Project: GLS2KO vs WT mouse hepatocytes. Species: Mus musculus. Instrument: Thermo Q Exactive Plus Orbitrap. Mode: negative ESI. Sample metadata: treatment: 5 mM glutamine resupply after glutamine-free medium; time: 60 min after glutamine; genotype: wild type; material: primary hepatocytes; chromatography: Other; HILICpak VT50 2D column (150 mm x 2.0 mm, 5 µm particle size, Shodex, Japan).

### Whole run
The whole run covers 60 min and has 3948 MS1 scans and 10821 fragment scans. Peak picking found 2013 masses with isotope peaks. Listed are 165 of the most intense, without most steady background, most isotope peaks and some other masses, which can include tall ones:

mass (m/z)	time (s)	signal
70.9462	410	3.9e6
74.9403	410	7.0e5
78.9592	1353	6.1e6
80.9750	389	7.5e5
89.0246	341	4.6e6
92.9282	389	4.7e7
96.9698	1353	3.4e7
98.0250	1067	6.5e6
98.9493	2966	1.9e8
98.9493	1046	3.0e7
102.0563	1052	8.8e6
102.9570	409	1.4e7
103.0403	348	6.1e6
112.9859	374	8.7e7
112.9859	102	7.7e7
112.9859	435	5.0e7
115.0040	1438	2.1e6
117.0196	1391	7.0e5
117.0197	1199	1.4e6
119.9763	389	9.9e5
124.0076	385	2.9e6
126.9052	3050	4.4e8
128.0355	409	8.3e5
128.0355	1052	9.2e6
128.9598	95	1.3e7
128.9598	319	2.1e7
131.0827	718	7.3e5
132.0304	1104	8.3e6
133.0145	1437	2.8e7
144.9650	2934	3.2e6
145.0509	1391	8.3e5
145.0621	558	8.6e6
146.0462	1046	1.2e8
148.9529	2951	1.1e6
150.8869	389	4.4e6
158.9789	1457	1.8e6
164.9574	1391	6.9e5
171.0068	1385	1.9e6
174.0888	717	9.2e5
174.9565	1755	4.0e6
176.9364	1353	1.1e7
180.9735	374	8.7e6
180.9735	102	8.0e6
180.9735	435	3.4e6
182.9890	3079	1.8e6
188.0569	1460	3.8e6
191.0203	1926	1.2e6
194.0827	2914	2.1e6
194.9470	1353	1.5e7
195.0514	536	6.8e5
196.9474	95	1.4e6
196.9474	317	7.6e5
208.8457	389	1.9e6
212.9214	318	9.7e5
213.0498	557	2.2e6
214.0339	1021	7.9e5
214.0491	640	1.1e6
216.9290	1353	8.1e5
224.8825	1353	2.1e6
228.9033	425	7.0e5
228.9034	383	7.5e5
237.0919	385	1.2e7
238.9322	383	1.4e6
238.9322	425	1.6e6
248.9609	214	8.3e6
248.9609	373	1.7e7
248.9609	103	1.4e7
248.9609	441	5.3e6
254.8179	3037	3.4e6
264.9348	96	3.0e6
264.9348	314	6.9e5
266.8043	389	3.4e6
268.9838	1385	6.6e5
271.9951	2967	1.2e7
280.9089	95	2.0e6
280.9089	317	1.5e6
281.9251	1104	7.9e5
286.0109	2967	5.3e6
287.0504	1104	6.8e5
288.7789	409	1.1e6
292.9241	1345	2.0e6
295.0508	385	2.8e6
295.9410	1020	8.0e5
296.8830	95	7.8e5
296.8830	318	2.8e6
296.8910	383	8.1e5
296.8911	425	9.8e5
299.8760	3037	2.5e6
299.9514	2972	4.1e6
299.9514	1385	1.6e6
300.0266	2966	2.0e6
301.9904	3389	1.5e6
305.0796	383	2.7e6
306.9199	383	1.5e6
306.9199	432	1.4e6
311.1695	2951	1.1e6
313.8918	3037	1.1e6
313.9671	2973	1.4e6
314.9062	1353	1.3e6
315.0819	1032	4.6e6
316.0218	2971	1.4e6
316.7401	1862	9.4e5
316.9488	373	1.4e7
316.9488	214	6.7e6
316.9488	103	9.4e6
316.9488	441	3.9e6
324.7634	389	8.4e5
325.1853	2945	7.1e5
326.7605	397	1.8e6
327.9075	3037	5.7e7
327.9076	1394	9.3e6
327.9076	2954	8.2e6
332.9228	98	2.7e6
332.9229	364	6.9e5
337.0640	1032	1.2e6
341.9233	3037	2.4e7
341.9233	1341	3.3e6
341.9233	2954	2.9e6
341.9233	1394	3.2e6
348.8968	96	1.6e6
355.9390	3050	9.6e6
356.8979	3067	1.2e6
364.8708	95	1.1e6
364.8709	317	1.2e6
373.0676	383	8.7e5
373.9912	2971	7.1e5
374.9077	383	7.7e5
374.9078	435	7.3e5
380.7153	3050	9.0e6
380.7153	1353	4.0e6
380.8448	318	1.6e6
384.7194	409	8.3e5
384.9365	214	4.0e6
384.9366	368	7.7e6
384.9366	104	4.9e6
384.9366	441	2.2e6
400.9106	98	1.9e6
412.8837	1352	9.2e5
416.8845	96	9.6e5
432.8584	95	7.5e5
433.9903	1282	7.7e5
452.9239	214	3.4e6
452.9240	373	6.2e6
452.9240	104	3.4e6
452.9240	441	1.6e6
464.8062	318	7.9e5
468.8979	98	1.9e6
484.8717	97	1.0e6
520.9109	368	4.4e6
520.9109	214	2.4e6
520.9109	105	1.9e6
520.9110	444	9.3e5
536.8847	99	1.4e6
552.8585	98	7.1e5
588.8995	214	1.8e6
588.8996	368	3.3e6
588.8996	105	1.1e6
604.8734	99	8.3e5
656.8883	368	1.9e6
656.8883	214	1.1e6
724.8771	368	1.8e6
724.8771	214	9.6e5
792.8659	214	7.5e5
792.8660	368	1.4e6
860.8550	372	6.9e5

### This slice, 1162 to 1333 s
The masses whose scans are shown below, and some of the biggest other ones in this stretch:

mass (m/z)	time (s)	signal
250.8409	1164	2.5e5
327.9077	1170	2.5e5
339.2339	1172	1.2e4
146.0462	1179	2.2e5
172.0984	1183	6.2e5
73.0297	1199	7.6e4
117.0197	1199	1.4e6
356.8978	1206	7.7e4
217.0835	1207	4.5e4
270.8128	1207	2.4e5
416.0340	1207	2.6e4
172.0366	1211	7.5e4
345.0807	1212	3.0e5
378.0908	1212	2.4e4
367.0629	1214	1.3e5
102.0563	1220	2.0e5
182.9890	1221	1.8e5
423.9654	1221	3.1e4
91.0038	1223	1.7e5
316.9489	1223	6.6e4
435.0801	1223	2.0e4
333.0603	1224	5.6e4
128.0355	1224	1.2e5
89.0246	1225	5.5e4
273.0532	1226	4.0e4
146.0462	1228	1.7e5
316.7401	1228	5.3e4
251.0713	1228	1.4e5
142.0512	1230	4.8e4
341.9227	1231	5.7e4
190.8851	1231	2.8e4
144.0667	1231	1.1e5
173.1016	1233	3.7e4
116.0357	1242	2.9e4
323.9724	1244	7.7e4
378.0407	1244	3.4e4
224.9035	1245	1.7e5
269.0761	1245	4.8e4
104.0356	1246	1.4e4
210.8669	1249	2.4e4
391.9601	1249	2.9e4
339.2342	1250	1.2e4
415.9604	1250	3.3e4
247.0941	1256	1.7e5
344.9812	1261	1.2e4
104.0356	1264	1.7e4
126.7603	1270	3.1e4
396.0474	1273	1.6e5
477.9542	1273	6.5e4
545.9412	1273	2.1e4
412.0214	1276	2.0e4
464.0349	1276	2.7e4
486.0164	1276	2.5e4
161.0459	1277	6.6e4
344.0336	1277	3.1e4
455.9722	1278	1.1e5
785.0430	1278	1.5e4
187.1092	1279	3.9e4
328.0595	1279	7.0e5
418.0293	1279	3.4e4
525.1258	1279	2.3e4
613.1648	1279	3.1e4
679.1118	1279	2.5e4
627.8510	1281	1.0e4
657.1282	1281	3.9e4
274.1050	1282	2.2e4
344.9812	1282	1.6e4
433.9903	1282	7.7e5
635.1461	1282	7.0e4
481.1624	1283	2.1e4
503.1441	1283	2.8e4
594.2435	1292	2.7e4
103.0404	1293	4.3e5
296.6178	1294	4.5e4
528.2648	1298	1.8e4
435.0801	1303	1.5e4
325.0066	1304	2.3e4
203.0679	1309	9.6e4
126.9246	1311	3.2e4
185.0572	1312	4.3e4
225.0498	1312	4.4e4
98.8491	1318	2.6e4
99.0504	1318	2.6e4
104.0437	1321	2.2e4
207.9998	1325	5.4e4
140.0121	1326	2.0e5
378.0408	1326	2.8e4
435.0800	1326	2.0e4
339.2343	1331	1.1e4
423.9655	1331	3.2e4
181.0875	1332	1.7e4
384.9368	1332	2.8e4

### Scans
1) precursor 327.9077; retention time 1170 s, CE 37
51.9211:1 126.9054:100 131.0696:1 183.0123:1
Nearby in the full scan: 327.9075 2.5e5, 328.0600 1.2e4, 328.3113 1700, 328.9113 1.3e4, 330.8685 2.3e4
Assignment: Likely inorganic or metal-containing ion. Estimated probability 0.65.

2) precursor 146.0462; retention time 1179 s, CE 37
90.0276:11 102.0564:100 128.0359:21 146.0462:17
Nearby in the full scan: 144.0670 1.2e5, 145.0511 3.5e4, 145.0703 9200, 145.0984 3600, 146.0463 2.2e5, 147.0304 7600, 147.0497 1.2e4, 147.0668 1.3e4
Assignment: Likely formula C5H9NO4 ([M-H]-, ion C5H8NO4-). Estimated probability 0.98.
Candidates for C5H9NO4 [M-H]-, with the chance of each: glutamic acid, NC(CCC(=O)O)C(=O)O: 20%; threo-beta-Methylaspartic acid, CC(C(=O)O)C(N)C(=O)O: 6%; 3-Aminopentanedioic acid, NC(CC(=O)O)CC(=O)O: 4%; not listed: 70%
Fragment ions: 146.0462 = C5H8NO4- (precursor); 128.0359 = C5H6NO3-; 102.0564 = C4H8NO2-

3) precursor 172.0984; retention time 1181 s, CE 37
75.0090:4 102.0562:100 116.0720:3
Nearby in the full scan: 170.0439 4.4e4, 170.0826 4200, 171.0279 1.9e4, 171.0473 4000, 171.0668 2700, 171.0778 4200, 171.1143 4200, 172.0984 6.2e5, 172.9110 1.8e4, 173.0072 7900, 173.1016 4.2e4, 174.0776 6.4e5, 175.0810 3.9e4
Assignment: Likely formula C8H15NO3 ([M-H]-, ion C8H14NO3-). Estimated probability 0.98. Likely class: Carboxylic acids and derivatives.
Fragment ions: 102.0562 = C4H8NO2-; 75.0090 = C2H3O3-

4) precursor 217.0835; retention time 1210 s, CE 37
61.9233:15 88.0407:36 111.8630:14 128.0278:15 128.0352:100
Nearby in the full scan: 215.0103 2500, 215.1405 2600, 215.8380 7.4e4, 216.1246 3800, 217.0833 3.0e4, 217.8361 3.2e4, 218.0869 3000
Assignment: The ion is C8H13N2O5-. Estimated probability 0.92. Likely class: Carboxylic acids and derivatives.
Fragment ions: 128.0352 = C5H6NO3-; 88.0407 = C3H6NO2-

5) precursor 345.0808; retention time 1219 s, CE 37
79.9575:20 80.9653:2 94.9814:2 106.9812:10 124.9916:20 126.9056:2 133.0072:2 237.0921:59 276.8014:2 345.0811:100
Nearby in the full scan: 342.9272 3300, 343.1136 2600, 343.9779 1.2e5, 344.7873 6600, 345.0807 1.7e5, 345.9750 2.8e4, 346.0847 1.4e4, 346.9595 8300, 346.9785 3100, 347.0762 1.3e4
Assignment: [M-H]- of C10H22N2O7S2; a weak lead is O=S(=O)(O)CCOS(=O)(=O)CCN1CCN(CCO)CC1 or something close to it. Estimated probability 0.50.
Candidates for C10H22N2O7S2 [M-H]-, with the chance of each: O=S(=O)(O)CCOS(=O)(=O)CCN1CCN(CCO)CC1: 40%; not listed: 60%
Fragment ions: 345.0811 = C10H21N2O7S2- (precursor); 237.0921 = C8H17N2O4S-; 124.9916 = C2H5O4S-; 106.9812 = C2H3O3S-; 94.9814 = CH3O3S-; 80.9653 = HO3S-

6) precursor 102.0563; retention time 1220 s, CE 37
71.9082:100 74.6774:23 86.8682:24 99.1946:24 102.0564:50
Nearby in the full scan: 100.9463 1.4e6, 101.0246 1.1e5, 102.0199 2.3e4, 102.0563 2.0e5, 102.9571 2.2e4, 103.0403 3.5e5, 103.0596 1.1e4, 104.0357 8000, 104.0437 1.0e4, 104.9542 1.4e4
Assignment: Tentative composition C4H8NO2-. A better scan would help confirm this. Some main peaks are unassigned, so the spectrum may be mixed.

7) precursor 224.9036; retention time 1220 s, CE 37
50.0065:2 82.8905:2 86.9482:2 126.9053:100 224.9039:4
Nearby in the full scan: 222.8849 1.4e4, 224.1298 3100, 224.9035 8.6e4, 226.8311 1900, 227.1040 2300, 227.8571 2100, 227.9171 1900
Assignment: Likely inorganic or metal-containing ion. Estimated probability 0.65.

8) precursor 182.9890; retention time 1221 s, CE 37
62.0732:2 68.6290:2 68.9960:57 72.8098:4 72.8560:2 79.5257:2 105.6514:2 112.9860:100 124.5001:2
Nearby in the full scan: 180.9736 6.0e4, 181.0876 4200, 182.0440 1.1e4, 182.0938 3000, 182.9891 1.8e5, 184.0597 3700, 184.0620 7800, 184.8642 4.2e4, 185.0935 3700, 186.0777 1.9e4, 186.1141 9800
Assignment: The ion is C3HF6O2-. Estimated probability 0.95.
Fragment ions: 112.9860 = C2F3O2-; 68.9960 = CF3-

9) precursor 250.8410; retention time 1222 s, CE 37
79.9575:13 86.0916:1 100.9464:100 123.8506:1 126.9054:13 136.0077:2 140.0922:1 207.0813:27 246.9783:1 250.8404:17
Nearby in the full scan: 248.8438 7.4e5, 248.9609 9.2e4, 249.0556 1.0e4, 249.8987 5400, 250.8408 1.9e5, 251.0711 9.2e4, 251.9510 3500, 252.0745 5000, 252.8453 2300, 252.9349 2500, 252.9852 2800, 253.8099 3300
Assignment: Likely inorganic or metal-containing ion. Estimated probability 0.80.

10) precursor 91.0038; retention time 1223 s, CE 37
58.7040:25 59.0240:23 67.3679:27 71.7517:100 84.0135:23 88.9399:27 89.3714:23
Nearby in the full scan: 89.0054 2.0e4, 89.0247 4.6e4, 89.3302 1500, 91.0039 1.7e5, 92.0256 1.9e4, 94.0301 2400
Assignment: Tentative composition C2H3O4-. Some main peaks are unassigned, so the spectrum may be mixed.

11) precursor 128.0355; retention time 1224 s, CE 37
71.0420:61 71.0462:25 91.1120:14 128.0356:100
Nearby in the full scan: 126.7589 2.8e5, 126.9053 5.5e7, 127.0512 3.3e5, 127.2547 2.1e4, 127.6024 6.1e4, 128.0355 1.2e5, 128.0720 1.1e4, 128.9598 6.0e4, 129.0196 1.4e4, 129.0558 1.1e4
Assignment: The ion is C5H6NO3-.

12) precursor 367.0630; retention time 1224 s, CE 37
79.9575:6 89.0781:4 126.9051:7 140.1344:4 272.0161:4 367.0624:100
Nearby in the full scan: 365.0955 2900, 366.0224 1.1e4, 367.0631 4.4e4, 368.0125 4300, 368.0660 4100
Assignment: Comes out with scan 5, and the two masses fit one molecule, C10H22N2O7S2, as [M-H]- there and [M+Na-2H]- here. The ion is then C10H20N2NaO7S2-.

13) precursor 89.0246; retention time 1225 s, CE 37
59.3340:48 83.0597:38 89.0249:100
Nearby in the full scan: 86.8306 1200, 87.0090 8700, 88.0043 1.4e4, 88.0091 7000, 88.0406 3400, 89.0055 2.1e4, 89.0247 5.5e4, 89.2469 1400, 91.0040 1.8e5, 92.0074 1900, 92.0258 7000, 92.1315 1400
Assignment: Tentative composition C3H5O3-. A better scan would help confirm this.

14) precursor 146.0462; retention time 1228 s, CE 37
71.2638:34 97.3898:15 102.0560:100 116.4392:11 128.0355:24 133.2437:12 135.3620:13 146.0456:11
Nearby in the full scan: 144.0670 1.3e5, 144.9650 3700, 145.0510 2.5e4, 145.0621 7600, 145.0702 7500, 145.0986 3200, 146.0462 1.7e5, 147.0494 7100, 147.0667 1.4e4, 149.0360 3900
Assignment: Likely glutamic acid, NC(CCC(=O)O)C(=O)O or a close isomer (C5H9NO4, [M-H]-). Estimated probability 0.85. Likely class: Carboxylic acids and derivatives.
Candidates for C5H9NO4 [M-H]-, with the chance of each: glutamic acid, NC(CCC(=O)O)C(=O)O: 48%; not listed: 52%
Fragment ions: 146.0456 = C5H8NO4- (precursor); 128.0355 = C5H6NO3-; 102.0560 = C4H8NO2-

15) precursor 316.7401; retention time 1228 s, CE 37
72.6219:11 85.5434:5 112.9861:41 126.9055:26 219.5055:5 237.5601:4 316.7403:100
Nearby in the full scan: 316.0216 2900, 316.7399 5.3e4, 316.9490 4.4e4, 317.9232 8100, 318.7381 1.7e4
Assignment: Likely inorganic or metal-containing ion. A better scan would help confirm this. Estimated probability 0.78.

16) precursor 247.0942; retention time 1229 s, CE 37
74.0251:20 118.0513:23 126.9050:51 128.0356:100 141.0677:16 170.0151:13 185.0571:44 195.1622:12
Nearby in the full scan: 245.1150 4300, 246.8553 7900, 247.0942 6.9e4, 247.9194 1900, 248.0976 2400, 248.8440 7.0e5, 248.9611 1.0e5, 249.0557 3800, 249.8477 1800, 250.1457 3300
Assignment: The ion is C9H15N2O6-. Estimated probability 1.00. Likely class: Carboxylic acids and derivatives.
Fragment ions: 185.0571 = C7H9N2O4-; 141.0677 = C6H9N2O2-; 128.0356 = C5H6NO3-; 118.0513 = C4H8NO3-; 74.0251 = C2H4NO2-

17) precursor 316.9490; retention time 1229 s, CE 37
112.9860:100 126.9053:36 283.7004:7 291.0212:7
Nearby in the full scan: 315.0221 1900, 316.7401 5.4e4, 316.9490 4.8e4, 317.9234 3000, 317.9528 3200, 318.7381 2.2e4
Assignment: Likely inorganic or metal-containing ion. Estimated probability 0.65. The spectrum may be mixed.

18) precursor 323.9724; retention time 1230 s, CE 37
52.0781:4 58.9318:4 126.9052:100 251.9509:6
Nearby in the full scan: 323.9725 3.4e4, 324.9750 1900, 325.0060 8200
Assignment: Likely inorganic or metal-containing ion. Estimated probability 0.65.

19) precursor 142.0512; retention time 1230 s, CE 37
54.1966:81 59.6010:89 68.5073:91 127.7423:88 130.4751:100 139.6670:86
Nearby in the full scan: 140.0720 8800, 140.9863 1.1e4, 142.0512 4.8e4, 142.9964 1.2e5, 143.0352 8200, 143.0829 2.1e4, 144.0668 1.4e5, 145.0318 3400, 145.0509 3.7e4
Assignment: Tentative composition C6H8NO3-. A better scan would help confirm this. Some main peaks are unassigned, so the spectrum may be mixed.

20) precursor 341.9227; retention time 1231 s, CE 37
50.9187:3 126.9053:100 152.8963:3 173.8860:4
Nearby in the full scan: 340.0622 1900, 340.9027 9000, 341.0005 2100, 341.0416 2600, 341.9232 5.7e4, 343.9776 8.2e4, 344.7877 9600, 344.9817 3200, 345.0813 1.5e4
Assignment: Likely inorganic or metal-containing ion. Estimated probability 0.65.

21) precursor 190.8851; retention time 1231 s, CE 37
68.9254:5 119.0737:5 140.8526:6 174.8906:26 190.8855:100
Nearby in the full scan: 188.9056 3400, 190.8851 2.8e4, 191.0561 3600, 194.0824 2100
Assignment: Likely inorganic or metal-containing ion. Estimated probability 0.65.

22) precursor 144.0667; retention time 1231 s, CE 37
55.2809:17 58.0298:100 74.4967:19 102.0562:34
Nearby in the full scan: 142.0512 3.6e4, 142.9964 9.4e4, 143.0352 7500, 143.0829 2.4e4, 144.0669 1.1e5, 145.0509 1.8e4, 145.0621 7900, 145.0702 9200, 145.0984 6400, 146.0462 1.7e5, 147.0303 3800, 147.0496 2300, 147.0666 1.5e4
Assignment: Tentatively 4-acetamidobutanoate, CC(=O)NCCCC(=O)O (C6H11NO3, [M-H]-). Estimated probability 0.69. Likely class: Carboxylic acids and derivatives.
Candidates for C6H11NO3 [M-H]-, with the chance of each: 4-acetamidobutanoate, CC(=O)NCCCC(=O)O: 69%; 2-acetamidobutanoic acid, CCC(NC(C)=O)C(=O)O: 3%; 3-acetamidobutanoic acid, CC(=O)NC(C)CC(=O)O: 3%; not listed: 25%
Fragment ions: 102.0562 = C4H8NO2-; 58.0298 = C2H4NO-

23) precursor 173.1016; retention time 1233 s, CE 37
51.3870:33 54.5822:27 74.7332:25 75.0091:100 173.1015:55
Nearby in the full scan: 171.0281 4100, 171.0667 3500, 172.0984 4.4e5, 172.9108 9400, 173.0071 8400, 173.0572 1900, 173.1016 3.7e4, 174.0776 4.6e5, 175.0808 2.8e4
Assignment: Likely formula C8H15NO3 ([M-H]-, ion C8H14NO3-). What was isolated is the M+1 isotope of that ion. Estimated probability 0.90.

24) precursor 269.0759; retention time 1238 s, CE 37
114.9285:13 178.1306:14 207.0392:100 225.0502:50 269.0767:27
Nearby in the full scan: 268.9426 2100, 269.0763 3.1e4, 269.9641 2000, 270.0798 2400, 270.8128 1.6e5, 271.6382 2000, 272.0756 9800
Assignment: Likely formula C9H16N2O6 ([M+Na-2H]-, ion C9H14N2NaO6-). Estimated probability 0.92. Likely class: Carboxylic acids and derivatives. Another ion of the same compound would help confirm this.
Fragment ions: 269.0767 = C9H14N2NaO6- (precursor); 225.0502 = C7H10N2NaO5-; 207.0392 = C7H8N2NaO4-

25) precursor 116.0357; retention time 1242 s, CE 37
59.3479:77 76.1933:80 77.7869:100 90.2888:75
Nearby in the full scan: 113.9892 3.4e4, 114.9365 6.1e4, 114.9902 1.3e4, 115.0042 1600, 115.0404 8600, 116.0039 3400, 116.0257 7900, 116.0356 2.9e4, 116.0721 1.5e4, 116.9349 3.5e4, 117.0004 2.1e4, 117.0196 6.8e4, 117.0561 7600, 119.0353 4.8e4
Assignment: Tentative composition C4H6NO3-. A better scan would help confirm this. Some main peaks are unassigned, so the spectrum may be mixed.

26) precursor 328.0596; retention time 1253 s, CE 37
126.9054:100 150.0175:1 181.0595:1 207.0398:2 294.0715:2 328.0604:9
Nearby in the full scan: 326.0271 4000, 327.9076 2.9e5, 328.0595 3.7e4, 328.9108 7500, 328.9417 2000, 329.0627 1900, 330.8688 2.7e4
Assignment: Likely inorganic or metal-containing ion. Estimated probability 0.80. The spectrum may be mixed.

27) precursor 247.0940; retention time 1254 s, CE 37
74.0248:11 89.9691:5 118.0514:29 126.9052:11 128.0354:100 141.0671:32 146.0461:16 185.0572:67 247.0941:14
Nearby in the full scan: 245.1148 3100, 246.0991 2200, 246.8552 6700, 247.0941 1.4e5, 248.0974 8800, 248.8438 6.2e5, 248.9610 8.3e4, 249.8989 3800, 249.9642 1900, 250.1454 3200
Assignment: The ion is C9H15N2O6-. Estimated probability 1.00. Likely class: Carboxylic acids and derivatives.
Fragment ions: 247.0941 = C9H15N2O6- (precursor); 185.0572 = C7H9N2O4-; 146.0461 = C5H8NO4-; 141.0671 = C6H9N2O2-; 128.0354 = C5H6NO3-; 118.0514 = C4H8NO3-; 74.0248 = C2H4NO2-

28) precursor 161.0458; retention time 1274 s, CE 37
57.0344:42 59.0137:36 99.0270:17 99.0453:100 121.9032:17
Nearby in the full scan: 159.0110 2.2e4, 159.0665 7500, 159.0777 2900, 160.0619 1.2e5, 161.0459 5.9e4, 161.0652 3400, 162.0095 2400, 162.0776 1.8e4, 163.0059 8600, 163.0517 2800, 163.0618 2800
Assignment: Likely formula C6H10O5 ([M-H]-, ion C6H9O5-). Estimated probability 0.90.
Candidates for C6H10O5 [M-H]-, with the chance of each: Meglutol, CC(O)(CC(=O)O)CC(=O)O: 36%; 3-hydroxy-2-methylpentanedioic acid, CC(C(=O)O)C(O)CC(=O)O: 8%; not listed: 56%
Fragment ions: 99.0453 = C5H7O2-; 59.0137 = C2H3O2-; 57.0344 = C3H5O-

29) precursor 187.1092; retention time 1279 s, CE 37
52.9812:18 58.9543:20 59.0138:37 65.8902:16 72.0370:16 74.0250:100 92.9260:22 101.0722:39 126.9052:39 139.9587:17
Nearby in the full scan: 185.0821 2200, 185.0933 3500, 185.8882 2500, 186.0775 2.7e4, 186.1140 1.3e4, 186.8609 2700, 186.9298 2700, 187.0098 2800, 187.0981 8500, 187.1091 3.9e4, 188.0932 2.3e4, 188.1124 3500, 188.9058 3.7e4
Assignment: Likely formula C8H16N2O3 ([M-H]-, ion C8H15N2O3-). A better scan would help confirm this. Estimated probability 0.87.
Fragment ions: 101.0722 = C4H9N2O-; 74.0250 = C2H4NO2-; 59.0138 = C2H3O2-

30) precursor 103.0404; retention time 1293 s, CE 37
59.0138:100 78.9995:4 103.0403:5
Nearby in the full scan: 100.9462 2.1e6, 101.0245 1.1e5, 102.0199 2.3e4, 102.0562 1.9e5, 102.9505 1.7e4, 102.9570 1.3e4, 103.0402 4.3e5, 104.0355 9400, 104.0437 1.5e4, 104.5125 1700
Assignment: The ion is C4H7O3-. Estimated probability 0.99.
Fragment ions: 103.0403 = C4H7O3- (precursor); 59.0138 = C2H3O2-

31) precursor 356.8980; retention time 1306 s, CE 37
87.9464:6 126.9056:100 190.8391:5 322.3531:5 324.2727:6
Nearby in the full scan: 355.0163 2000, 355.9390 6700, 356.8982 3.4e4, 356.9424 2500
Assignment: Likely inorganic or metal-containing ion. Estimated probability 0.65.

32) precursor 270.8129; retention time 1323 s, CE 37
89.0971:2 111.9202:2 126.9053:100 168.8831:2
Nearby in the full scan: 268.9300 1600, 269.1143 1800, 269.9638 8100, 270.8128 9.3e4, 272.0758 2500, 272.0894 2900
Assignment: Likely inorganic or metal-containing ion. Estimated probability 0.65.

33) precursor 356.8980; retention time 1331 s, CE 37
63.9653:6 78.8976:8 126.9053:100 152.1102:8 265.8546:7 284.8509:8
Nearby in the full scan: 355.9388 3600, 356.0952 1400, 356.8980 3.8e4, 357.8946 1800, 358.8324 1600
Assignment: Likely inorganic or metal-containing ion. Estimated probability 0.65.

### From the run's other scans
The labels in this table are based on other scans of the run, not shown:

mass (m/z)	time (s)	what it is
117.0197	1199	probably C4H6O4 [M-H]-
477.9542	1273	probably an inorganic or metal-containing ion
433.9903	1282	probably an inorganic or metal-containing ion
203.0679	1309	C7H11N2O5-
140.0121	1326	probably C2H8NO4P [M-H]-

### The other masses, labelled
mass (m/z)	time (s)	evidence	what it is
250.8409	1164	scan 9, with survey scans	probably an isotope peak of 248.8438
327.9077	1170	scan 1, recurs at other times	probably an inorganic or metal-containing ion (perhaps background, or a peak's tail)
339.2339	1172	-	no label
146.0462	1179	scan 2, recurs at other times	probably C5H9NO4 [M-H]- (perhaps background, or a peak's tail)
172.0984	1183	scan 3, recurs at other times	probably C8H15NO3 [M-H]- (perhaps background, or a peak's tail)
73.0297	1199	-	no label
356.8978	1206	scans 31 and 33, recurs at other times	probably an inorganic or metal-containing ion (perhaps background, or a peak's tail)
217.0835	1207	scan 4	C8H13N2O5-
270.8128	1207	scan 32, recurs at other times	probably an inorganic or metal-containing ion (perhaps background, or a peak's tail)
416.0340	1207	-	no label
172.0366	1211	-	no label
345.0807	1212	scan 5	tentatively O=S(=O)(O)CCOS(=O)(=O)CCN1CCN(CCO)CC1 or an isomer, C10H22N2O7S2 [M-H]-, usually a lab contaminant
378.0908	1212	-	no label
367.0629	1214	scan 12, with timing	probably [M+Na-2H]- of the molecule that gives 345.0807 (tentatively O=S(=O)(O)CCOS(=O)(=O)CCN1CCN(CCO)CC1 or an isomer), usually a lab contaminant
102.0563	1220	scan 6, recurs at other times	tentatively C4H8NO2- (the spectrum may be mixed) (perhaps background, or a peak's tail)
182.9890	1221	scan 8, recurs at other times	C3HF6O2- (perhaps background, or a peak's tail)
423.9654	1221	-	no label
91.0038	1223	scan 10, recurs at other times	tentatively C2H3O4- (the spectrum may be mixed) (perhaps background, or a peak's tail)
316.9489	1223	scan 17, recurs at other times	probably an inorganic or metal-containing ion (perhaps background, or a peak's tail)
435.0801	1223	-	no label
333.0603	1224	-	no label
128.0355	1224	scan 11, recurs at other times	probably C5H6NO3- (perhaps background, or a peak's tail)
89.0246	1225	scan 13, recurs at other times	tentatively C3H5O3- (perhaps background, or a peak's tail)
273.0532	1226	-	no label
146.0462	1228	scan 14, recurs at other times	likely glutamic acid or an isomer, C5H9NO4 [M-H]- (perhaps background, or a peak's tail)
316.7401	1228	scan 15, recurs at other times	probably an inorganic or metal-containing ion (perhaps background, or a peak's tail)
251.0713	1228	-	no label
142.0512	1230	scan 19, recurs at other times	tentatively C6H8NO3- (the spectrum may be mixed) (perhaps background, or a peak's tail)
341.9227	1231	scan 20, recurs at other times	probably an inorganic or metal-containing ion (perhaps background, or a peak's tail)
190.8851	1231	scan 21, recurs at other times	probably an inorganic or metal-containing ion (perhaps background, or a peak's tail)
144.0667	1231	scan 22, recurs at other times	tentatively 4-acetamidobutanoate, C6H11NO3 [M-H]- (perhaps background, or a peak's tail)
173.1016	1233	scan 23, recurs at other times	perhaps an isotope peak of C8H14NO3- (perhaps background, or a peak's tail)
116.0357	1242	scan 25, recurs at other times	tentatively C4H6NO3- (the spectrum may be mixed) (perhaps background, or a peak's tail)
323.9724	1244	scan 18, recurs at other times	probably an inorganic or metal-containing ion (perhaps background, or a peak's tail)
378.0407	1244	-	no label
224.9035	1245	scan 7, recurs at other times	probably an inorganic or metal-containing ion (perhaps background, or a peak's tail)
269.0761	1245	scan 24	probably C9H16N2O6 [M+Na-2H]-
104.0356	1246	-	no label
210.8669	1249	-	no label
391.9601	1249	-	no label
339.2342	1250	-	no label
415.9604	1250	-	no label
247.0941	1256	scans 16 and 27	C9H15N2O6-
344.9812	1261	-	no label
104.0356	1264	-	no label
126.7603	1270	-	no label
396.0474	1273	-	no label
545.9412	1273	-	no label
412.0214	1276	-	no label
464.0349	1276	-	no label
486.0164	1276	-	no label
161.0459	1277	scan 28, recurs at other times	probably C6H10O5 [M-H]- (perhaps background, or a peak's tail)
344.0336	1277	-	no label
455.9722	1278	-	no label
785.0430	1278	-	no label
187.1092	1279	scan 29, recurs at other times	probably C8H16N2O3 [M-H]- (perhaps background, or a peak's tail)
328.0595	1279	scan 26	probably an inorganic or metal-containing ion
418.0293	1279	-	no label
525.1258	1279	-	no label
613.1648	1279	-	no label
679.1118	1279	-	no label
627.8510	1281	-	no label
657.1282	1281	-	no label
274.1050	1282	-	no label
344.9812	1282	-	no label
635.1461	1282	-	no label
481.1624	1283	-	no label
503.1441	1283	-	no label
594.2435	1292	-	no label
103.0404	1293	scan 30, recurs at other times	C4H7O3- (perhaps background, or a peak's tail)
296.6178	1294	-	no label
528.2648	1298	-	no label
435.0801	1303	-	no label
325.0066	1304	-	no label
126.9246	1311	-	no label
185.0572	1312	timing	probably [M-H-H2O]- of the molecule that gives 203.0679 (C7H12N2O5)
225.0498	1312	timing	probably [M+Na-2H]- of the molecule that gives 203.0679 (C7H12N2O5)
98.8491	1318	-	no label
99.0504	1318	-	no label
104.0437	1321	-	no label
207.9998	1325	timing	probably [M-H+HCOONa]- of the molecule that gives 140.0121 (C2H8NO4P)
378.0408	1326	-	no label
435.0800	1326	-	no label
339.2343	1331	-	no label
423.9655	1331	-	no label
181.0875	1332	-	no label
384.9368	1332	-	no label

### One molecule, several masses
- At 1212 s, 2 masses probably come from one molecule, tentatively O=S(=O)(O)CCOS(=O)(=O)CCN1CCN(CCO)CC1 or an isomer (C10H22N2O7S2), usually a lab contaminant: 345.0807 [M-H]- and 367.0629 [M+Na-2H]-.
- At 1309 s, 3 masses probably come from one molecule, C7H12N2O5: 203.0679 [M-H]-, 225.0498 [M+Na-2H]- and 185.0572 [M-H-H2O]-.
- At 1326 s, 2 masses probably come from one molecule, C2H8NO4P: 140.0121 [M-H]- and 207.9998 [M-H+HCOONa]-.